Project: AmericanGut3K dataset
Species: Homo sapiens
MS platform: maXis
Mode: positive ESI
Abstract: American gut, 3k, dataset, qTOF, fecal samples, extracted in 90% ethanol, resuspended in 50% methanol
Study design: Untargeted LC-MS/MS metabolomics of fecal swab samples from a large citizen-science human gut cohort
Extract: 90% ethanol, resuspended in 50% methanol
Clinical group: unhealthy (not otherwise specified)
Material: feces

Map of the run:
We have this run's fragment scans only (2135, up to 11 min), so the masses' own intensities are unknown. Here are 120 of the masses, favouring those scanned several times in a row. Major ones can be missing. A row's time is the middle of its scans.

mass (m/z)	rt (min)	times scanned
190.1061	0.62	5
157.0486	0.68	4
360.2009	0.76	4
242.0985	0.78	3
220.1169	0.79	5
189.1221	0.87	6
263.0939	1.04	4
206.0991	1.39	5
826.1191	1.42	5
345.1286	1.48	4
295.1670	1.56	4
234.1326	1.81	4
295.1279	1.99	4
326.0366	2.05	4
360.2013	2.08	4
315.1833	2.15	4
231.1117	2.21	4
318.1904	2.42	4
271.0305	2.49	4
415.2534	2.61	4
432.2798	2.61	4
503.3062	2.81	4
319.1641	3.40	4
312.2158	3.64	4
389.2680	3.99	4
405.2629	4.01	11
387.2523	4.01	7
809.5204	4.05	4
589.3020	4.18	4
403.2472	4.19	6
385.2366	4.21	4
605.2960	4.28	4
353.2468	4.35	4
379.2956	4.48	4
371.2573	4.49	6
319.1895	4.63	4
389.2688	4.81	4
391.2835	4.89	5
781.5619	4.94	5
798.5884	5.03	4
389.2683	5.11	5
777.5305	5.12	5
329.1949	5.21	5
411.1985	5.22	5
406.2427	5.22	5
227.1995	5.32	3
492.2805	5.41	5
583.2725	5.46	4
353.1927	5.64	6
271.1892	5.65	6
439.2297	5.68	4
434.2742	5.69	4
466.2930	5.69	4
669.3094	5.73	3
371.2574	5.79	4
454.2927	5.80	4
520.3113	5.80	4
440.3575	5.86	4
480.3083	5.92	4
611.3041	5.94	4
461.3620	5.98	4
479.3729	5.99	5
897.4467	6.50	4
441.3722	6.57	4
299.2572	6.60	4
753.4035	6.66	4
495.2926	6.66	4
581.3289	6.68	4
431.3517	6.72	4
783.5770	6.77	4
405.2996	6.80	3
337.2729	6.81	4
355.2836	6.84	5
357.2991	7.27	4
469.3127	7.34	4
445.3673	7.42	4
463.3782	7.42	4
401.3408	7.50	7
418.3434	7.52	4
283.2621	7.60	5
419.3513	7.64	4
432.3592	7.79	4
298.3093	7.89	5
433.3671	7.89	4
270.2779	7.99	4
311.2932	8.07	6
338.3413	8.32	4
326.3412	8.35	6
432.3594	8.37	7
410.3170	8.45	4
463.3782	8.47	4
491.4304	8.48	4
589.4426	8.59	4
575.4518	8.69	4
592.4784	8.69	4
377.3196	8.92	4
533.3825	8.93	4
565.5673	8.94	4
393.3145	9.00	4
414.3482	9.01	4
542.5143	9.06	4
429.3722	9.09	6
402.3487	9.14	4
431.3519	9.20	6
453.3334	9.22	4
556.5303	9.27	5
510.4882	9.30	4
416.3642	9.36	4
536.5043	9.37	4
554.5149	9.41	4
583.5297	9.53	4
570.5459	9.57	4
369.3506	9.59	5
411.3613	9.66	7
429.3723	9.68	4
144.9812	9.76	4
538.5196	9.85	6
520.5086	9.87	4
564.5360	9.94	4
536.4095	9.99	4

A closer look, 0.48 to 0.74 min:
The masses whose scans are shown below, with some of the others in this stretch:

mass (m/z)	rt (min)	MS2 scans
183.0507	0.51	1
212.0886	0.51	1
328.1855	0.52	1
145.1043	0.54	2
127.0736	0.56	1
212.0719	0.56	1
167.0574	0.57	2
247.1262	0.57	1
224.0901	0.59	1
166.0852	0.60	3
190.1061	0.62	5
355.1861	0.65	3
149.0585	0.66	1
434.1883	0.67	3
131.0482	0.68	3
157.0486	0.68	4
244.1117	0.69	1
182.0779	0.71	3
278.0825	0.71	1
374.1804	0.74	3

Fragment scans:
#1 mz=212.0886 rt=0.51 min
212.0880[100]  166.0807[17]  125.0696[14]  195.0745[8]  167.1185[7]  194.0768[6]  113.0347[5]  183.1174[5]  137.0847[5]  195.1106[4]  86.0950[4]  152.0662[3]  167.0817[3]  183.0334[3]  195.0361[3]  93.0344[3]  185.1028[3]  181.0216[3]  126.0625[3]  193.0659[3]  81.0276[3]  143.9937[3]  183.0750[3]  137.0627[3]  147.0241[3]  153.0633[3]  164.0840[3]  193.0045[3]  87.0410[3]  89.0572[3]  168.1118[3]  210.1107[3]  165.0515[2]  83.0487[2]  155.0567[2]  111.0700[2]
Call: Composition C8H15NNaO4+; not identified further. This ion alone may not settle the call.

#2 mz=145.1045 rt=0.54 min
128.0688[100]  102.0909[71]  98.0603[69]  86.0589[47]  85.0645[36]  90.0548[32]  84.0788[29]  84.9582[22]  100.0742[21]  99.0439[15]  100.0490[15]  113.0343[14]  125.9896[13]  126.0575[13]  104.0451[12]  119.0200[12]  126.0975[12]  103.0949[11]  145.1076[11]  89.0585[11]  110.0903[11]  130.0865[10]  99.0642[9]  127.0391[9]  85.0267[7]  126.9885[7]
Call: No formula scored well. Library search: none.

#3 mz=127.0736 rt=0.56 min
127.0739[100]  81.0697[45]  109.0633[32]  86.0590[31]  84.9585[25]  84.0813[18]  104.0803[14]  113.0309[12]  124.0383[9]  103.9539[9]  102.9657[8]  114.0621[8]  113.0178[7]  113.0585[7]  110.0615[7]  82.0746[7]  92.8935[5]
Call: Losses from the precursor: H2O to 109.0633. By mass alone: 86.0590 C4H8NO+, 81.0697 C6H9+. No formula scored well. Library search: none.

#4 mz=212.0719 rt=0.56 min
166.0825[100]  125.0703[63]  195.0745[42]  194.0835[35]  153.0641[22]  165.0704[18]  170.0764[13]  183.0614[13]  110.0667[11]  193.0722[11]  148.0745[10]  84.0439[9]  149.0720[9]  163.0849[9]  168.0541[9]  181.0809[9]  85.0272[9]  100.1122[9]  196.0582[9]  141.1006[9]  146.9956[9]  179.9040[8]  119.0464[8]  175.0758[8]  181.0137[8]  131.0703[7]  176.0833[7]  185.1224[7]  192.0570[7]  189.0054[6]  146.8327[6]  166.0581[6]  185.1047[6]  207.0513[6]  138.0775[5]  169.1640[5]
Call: By mass alone: 84.0439 C4H6NO+. No formula scored well. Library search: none.

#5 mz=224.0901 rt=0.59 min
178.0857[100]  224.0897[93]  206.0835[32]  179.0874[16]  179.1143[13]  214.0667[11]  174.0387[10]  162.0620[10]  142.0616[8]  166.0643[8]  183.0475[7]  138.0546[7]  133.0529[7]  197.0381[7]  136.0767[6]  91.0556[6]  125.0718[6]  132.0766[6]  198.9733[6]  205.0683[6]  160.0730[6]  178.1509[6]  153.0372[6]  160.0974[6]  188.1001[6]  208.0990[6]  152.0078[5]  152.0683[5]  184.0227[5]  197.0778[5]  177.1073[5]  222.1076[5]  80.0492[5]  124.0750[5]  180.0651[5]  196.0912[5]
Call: Tentative composition C11H14NO4+.
Assigned peaks: 224.0897 = C11H14NO4+ precursor | 180.0651 = C9H10NO3+ (C2H4O lost) | 178.0857 = C10H12NO2+ (CH2O2 lost) | 152.0683 = C8H10NO2+ (C3H4O2 lost) | 138.0546 = C7H8NO2+ (C4H6O2 lost) | 124.0750 = C7H10NO+ | 80.0492 = C5H6N+

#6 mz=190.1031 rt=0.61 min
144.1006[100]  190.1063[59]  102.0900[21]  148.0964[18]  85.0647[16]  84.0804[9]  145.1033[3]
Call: No formula scored well. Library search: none.

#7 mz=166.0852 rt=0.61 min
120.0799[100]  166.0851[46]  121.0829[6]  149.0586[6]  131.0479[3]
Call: [M+H]+ of C9H11NO2: Phenylalanine, NC(Cc1ccccc1)C(=O)O. Likely class: Carboxylic acids and derivatives.
Candidates for C9H11NO2 [M+H]+, with the chance of each: Phenylalanine, NC(Cc1ccccc1)C(=O)O 0.93 | none of these 0.07
Assigned peaks: 166.0851 = C9H12NO2+ precursor | 149.0586 = C9H9O2+ (NH3 lost) | 120.0799 = C8H10N+ phenylalanine immonium

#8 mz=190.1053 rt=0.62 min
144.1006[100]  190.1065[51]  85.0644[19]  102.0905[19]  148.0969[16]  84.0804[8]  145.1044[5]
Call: Composition C8H16NO4+; not identified further.
Assigned peaks: 190.1065 = C8H16NO4+ precursor | 148.0969 = C6H14NO3+ (C2H2O lost) | 144.1006 = C7H14NO2+ (CH2O2 lost) | 102.0905 = C5H12NO+ (C3H4O3 lost) | 85.0644 = C5H9O+ | 84.0804 = C5H10N+

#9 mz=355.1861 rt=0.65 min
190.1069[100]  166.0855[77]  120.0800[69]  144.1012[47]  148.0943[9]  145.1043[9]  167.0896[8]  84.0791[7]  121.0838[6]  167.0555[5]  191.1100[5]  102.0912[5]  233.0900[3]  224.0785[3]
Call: By mass alone: 120.0800 C8H10N+, 84.0791 C5H10N+. No formula scored well. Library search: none.

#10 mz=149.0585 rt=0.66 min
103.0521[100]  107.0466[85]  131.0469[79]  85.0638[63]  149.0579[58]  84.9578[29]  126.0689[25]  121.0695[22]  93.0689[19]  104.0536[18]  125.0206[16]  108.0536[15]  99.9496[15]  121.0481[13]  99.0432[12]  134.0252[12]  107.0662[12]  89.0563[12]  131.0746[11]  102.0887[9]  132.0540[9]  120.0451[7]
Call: Comes out with scan 7, and together they fit one molecule, C9H11NO2, as [M+H]+ there and [M+H-NH3]+ here. So this ion is probably C9H9O2+.

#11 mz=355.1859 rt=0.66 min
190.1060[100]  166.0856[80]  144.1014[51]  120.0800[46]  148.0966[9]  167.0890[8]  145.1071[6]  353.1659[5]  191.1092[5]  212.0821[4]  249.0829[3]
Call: By mass alone: 120.0800 C8H10N+. Candidate ion formulas, none certain: C17H27N2O6+ 0.27. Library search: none.

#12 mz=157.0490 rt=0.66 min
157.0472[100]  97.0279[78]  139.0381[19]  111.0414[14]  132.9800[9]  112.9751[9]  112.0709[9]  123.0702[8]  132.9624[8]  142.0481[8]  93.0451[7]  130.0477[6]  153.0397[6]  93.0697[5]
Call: Likely formula C7H8O4 ([M+H]+, ion C7H9O4+).
Assigned peaks: 157.0472 = C7H9O4+ precursor | 139.0381 = C7H7O3+ (H2O lost) | 97.0279 = C5H5O2+ (C2H4O2 lost)

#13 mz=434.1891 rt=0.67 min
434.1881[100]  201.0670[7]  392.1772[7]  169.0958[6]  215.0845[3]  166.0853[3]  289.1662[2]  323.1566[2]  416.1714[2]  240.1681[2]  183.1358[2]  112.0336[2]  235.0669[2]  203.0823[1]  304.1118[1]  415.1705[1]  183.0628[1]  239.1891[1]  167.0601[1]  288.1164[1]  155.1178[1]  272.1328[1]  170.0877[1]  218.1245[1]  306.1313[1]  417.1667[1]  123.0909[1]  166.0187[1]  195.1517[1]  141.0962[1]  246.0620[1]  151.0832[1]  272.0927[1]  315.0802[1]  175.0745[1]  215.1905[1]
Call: [M+H]+ of C25H27N3O2S: Brexpiprazole, O=c1ccc2ccc(OCCCCN3CCN(c4cccc5sccc45)CC3)cc2[nH]1. This scan alone may not settle the call.
Candidates for C25H27N3O2S [M+H]+, with the chance of each: Brexpiprazole, O=c1ccc2ccc(OCCCCN3CCN(c4cccc5sccc45)CC3)cc2[nH]1 0.92 | none of these 0.08
Assigned peaks: 434.1881 = C25H28N3O2S+ precursor | 392.1772 = C23H26N3OS+ (C2H2O lost) | 323.1566 = C20H23N2S+ | 315.0802 = C21H15OS+ | 306.1313 = C20H20NS+ | 289.1662 = C20H21N2+ | 203.0823 = C8H15N2O2S+ | 175.0745 = C11H11O2+ | 169.0958 = C8H13N2O2+ | 167.0601 = C11H7N2+ | 166.0853 = C9H12NO2+ | 155.1178 = C8H15N2O+ | 123.0909 = C7H11N2+

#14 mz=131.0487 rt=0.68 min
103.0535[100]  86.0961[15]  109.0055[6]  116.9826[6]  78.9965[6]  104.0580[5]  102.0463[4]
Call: Losses from the precursor: CO to 103.0535. By mass alone: 103.0535 C8H7+. No formula scored well. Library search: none.

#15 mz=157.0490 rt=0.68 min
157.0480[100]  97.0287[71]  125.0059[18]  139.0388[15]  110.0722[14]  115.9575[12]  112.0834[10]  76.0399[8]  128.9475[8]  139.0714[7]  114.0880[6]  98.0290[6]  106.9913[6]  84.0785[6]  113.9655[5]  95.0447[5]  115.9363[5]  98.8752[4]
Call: Tentative composition C7H9O4+.
Assigned peaks: 157.0480 = C7H9O4+ precursor | 139.0388 = C7H7O3+ (H2O lost) | 97.0287 = C5H5O2+ (C2H4O2 lost)

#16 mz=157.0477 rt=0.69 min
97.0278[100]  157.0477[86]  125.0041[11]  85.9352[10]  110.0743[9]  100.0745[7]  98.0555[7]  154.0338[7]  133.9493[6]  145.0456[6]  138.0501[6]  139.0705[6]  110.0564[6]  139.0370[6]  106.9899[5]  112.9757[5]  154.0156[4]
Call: Composition C7H9O4+; not identified further. This scan alone may not settle the call.
Assigned peaks: 157.0477 = C7H9O4+ precursor | 139.0370 = C7H7O3+ (H2O lost) | 97.0278 = C5H5O2+ (C2H4O2 lost)

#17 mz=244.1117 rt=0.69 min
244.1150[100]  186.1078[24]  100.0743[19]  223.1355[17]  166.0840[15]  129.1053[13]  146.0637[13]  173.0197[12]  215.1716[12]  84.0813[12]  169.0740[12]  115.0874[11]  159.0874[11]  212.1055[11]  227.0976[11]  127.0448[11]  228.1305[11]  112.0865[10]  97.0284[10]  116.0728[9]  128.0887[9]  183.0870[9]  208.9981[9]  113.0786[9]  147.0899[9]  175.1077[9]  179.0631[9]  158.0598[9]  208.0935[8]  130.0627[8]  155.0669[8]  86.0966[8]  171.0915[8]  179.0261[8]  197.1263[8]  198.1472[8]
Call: By mass alone: 86.0966 C5H12N+, 84.0813 C5H10N+. No formula scored well. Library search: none.

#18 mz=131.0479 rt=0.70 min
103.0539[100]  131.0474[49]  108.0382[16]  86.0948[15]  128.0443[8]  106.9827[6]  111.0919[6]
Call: Losses from the precursor: CO to 103.0539. By mass alone: 103.0539 C8H7+. No formula scored well. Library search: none.

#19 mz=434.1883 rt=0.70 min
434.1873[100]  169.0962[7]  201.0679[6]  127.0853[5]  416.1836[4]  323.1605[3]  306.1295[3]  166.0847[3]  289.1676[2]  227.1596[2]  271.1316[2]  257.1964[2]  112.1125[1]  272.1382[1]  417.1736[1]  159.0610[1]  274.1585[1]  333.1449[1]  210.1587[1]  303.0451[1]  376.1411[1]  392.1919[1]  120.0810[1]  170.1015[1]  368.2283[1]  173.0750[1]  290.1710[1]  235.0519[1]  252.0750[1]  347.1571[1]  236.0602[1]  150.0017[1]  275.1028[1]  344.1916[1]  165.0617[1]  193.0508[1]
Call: [M+H]+ of C25H27N3O2S: Brexpiprazole, O=c1ccc2ccc(OCCCCN3CCN(c4cccc5sccc45)CC3)cc2[nH]1. This scan alone may not settle the call.
Candidates for C25H27N3O2S [M+H]+, with the chance of each: Brexpiprazole, O=c1ccc2ccc(OCCCCN3CCN(c4cccc5sccc45)CC3)cc2[nH]1 0.93 | none of these 0.07
Assigned peaks: 434.1873 = C25H28N3O2S+ precursor | 347.1571 = C22H23N2S+ (C3H5NO2 lost) | 306.1295 = C20H20NS+ | 303.0451 = C19H11O2S+ | 289.1676 = C20H21N2+ | 272.1382 = C15H18N3O2+ | 252.0750 = C14H10N3O2+ | 210.1587 = C11H20N3O+ | 169.0962 = C8H13N2O2+ | 166.0847 = C9H12NO2+ | 127.0853 = C6H11N2O+ | 120.0810 = C8H10N+ | 112.1125 = C7H14N+

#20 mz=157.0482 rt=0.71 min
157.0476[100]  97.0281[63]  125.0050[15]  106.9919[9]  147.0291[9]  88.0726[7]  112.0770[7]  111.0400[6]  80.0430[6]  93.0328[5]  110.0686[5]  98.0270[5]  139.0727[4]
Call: Tentative composition C7H9O4+.
Assigned peaks: 157.0476 = C7H9O4+ precursor | 97.0281 = C5H5O2+ (C2H4O2 lost) | 93.0328 = C6H5O+ (CH2O2 + H2O lost)

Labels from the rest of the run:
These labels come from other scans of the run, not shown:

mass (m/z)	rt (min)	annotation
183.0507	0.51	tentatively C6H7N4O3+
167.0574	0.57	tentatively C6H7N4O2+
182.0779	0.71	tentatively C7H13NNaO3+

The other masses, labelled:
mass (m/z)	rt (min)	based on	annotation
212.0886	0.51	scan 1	probably C8H15NNaO4+
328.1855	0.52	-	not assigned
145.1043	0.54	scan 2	not assigned
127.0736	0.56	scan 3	not assigned
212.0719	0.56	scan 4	not assigned
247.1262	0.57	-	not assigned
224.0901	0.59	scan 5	tentatively C11H14NO4+
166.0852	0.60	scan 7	Phenylalanine, C9H11NO2 [M+H]+
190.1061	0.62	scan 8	C8H16NO4+
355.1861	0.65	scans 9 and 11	not assigned
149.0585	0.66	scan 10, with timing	probably [M+H-NH3]+ of the molecule that gives 166.0852 (Phenylalanine)
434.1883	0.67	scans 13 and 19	likely Brexpiprazole, C25H27N3O2S [M+H]+
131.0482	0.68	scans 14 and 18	not assigned
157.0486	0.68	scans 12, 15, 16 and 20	probably C7H8O4 [M+H]+
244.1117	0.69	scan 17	not assigned
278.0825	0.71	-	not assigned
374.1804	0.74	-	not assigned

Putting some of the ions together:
- At 0.60 min, 2 masses probably come from one molecule, Phenylalanine (C9H11NO2): 166.0852 [M+H]+ and 149.0585 [M+H-NH3]+.